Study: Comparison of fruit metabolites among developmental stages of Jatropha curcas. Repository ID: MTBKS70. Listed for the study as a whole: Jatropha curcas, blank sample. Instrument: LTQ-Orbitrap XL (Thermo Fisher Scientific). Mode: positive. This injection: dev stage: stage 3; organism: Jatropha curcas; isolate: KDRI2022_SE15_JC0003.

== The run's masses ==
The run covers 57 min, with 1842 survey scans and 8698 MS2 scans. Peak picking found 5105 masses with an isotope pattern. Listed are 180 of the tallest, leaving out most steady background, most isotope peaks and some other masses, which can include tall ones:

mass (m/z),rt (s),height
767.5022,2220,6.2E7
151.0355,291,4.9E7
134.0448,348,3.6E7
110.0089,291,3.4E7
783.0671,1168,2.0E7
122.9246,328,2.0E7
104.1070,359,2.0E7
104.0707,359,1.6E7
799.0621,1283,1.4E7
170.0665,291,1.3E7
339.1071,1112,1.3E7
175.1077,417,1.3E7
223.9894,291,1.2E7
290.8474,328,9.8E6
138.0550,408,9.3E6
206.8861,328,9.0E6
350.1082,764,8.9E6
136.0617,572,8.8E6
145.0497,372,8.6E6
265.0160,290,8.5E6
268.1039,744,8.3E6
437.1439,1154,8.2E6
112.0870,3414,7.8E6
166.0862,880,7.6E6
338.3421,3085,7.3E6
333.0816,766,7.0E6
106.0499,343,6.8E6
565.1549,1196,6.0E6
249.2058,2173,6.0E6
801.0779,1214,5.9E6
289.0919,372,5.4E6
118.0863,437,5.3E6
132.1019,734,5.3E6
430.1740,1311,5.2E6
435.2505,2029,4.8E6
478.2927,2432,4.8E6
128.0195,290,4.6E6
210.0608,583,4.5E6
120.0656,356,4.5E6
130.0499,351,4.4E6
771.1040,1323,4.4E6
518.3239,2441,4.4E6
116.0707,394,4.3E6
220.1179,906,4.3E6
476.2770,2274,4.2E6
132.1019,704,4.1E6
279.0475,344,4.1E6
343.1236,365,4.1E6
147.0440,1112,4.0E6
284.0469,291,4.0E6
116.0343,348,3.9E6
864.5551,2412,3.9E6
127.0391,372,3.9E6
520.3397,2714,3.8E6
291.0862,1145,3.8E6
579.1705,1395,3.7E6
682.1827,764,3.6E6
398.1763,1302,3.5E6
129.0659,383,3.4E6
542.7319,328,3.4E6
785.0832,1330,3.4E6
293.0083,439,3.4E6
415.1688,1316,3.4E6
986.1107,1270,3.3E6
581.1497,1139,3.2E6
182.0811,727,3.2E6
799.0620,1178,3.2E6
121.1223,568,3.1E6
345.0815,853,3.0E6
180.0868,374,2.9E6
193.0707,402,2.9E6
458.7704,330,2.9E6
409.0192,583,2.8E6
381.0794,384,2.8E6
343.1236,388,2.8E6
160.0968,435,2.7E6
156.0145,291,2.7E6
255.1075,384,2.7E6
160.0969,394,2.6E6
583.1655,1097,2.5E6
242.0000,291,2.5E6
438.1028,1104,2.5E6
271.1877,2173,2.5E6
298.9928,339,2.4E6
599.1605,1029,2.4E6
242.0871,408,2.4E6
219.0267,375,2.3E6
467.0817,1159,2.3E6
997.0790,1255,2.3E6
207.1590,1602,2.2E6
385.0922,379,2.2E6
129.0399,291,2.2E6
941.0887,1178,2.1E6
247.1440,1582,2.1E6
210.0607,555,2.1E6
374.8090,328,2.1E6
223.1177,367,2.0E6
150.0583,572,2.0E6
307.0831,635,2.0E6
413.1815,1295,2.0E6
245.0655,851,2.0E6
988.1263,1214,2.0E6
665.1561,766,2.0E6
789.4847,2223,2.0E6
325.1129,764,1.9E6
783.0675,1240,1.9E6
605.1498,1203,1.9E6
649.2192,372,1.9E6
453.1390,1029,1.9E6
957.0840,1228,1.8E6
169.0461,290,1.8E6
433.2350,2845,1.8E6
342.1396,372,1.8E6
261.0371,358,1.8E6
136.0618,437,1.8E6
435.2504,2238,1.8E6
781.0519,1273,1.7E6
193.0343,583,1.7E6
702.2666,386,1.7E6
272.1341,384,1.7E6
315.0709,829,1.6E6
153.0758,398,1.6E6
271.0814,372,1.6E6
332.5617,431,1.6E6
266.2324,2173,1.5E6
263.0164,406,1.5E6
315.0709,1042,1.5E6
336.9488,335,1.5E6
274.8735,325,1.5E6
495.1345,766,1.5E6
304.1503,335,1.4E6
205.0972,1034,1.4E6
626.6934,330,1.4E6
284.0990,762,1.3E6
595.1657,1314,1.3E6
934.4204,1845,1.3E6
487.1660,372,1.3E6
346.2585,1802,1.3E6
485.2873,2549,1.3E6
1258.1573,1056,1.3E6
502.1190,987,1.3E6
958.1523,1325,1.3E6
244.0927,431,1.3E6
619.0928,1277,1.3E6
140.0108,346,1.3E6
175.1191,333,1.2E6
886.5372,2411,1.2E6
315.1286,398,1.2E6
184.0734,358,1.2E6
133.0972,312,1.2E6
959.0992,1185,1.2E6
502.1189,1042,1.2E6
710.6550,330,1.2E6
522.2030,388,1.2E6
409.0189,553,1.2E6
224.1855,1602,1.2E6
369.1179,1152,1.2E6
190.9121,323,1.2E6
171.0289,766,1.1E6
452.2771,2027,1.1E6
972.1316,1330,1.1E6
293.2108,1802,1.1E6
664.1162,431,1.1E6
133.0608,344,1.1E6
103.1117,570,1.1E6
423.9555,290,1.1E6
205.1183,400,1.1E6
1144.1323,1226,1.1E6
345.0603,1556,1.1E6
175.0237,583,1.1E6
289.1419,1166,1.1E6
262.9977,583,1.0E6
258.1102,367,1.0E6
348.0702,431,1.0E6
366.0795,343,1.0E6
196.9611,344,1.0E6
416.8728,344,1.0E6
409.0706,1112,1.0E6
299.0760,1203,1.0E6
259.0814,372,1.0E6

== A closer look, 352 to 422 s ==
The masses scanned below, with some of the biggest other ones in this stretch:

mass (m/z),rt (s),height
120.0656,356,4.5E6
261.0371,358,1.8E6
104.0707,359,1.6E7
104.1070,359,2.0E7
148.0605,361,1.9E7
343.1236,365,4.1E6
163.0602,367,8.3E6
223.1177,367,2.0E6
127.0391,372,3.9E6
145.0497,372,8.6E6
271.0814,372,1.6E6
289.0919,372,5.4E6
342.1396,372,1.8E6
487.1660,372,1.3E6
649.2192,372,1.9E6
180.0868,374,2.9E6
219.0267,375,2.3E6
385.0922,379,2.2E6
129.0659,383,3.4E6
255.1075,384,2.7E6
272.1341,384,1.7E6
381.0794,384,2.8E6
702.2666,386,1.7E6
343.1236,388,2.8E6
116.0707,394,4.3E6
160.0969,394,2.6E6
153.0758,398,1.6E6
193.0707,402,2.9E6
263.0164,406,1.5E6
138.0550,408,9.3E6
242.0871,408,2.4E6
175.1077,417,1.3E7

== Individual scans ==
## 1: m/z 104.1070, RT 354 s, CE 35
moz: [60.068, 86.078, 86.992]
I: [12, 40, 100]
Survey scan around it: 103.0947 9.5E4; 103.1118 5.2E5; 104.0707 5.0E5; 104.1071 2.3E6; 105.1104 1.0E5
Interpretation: Best ion formula, uncertain: C5H14NO+. A better scan would help confirm this. Much of the strong signal is not assigned to this ion.

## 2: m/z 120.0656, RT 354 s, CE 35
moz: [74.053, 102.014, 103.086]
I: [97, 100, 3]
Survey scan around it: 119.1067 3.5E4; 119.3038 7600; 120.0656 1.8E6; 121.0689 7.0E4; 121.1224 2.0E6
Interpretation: Best ion formula, uncertain: C4H10NO3+. Much of the strong signal is not assigned to this ion.

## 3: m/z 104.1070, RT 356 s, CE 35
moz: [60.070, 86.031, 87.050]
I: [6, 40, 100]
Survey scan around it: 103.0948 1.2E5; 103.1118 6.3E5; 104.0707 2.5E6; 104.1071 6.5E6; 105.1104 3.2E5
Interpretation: Best ion formula, uncertain: C5H14NO+. A better scan would help confirm this. Much of the strong signal is not assigned to this ion.

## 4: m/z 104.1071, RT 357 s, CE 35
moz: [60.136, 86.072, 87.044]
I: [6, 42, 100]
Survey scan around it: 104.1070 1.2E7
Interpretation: Composition C5H14NO+; not identified further. A better scan would help confirm this. Much of the strong signal is not assigned to this ion.

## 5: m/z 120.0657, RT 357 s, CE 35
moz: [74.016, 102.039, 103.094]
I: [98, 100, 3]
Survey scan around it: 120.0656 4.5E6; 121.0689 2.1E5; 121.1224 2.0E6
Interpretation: Best ion formula, uncertain: C4H10NO3+. A better scan would help confirm this. Much of the strong signal is not assigned to this ion.

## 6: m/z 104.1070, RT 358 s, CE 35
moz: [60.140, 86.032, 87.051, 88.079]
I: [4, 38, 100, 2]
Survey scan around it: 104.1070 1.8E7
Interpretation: Best ion formula, uncertain: C5H14NO+. A better scan would help confirm this. Much of the strong signal is not assigned to this ion.

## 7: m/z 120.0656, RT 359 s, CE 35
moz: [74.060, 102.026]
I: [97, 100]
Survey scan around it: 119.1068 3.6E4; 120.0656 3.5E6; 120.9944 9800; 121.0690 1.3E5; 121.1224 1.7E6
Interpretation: Best ion formula, uncertain: C4H10NO3+. Much of the strong signal is not assigned to this ion.

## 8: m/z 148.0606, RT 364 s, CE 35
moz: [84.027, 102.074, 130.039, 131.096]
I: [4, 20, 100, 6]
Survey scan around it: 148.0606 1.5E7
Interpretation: Composition C5H10NO4+; not identified further. A better scan would help confirm this. Much of the strong signal is not assigned to this ion.

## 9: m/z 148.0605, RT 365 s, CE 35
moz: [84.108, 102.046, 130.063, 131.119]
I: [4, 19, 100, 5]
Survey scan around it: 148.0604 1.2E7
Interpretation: Best ion formula, uncertain: C5H10NO4+. A better scan would help confirm this. Much of the strong signal is not assigned to this ion.

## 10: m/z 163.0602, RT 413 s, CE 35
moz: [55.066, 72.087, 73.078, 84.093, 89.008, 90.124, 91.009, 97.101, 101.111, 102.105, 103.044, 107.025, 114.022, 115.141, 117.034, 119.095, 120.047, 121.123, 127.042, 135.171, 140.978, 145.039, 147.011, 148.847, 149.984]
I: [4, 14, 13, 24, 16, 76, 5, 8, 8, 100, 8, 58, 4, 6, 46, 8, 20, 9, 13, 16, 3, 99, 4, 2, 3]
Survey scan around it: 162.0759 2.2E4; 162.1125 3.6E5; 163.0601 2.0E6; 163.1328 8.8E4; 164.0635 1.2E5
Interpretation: Best ion formula, uncertain: C6H11O5+. A better scan would help confirm this. Much of the strong signal is not assigned to this ion.

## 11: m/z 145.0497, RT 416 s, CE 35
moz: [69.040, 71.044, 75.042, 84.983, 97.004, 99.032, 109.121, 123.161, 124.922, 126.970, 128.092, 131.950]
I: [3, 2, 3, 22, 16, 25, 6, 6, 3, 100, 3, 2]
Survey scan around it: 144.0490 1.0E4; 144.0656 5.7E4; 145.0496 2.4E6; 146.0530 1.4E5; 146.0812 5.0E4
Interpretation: Best ion formula, uncertain: C6H9O4+. A better scan would help confirm this. Much of the strong signal is not assigned to this ion.

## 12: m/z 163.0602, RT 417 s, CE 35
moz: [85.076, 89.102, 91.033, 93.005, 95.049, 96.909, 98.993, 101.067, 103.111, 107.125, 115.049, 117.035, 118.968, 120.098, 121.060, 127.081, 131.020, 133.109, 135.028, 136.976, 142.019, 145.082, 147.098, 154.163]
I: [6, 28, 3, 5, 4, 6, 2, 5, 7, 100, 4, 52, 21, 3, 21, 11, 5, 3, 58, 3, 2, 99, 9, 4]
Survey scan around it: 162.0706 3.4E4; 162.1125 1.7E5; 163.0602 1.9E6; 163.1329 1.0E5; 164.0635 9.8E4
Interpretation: Best ion formula, uncertain: C6H11O5+. A better scan would help confirm this. Much of the strong signal is not assigned to this ion.

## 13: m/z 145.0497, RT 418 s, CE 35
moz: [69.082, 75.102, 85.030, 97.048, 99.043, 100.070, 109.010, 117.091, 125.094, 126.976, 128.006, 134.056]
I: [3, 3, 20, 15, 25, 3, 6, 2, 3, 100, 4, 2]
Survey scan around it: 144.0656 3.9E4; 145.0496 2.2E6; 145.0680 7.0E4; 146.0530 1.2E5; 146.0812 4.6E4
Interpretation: Best ion formula, uncertain: C6H9O4+. Much of the strong signal is not assigned to this ion.

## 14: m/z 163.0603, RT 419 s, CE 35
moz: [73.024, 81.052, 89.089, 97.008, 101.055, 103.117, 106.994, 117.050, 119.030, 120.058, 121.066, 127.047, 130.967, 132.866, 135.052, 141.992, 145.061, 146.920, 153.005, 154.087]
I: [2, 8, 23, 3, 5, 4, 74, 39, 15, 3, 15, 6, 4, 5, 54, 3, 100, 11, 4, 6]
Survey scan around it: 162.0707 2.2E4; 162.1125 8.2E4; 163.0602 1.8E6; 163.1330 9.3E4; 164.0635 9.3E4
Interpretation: Best ion formula, uncertain: C6H11O5+. A better scan would help confirm this. Much of the strong signal is not assigned to this ion.

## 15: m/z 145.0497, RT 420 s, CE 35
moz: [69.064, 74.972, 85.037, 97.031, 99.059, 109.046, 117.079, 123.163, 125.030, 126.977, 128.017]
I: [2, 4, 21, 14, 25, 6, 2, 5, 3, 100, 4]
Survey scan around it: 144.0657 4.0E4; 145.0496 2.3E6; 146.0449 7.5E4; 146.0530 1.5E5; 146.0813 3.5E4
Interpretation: Best ion formula, uncertain: C6H9O4+. A better scan would help confirm this. Much of the strong signal is not assigned to this ion.

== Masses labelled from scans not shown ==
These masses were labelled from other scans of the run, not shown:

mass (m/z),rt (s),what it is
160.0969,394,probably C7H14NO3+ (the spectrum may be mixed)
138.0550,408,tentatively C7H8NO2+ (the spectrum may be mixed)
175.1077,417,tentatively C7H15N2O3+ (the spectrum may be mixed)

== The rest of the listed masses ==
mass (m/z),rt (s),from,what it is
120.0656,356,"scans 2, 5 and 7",tentatively C4H10NO3+ (the spectrum may be mixed)
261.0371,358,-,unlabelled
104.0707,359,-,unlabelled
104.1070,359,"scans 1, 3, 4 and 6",tentatively C5H14NO+ (the spectrum may be mixed)
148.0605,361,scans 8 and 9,probably C5H10NO4+ (the spectrum may be mixed)
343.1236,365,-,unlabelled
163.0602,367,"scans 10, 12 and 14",tentatively C6H11O5+ (the spectrum may be mixed)
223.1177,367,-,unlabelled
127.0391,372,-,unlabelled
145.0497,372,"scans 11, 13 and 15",tentatively C6H9O4+ (the spectrum may be mixed)
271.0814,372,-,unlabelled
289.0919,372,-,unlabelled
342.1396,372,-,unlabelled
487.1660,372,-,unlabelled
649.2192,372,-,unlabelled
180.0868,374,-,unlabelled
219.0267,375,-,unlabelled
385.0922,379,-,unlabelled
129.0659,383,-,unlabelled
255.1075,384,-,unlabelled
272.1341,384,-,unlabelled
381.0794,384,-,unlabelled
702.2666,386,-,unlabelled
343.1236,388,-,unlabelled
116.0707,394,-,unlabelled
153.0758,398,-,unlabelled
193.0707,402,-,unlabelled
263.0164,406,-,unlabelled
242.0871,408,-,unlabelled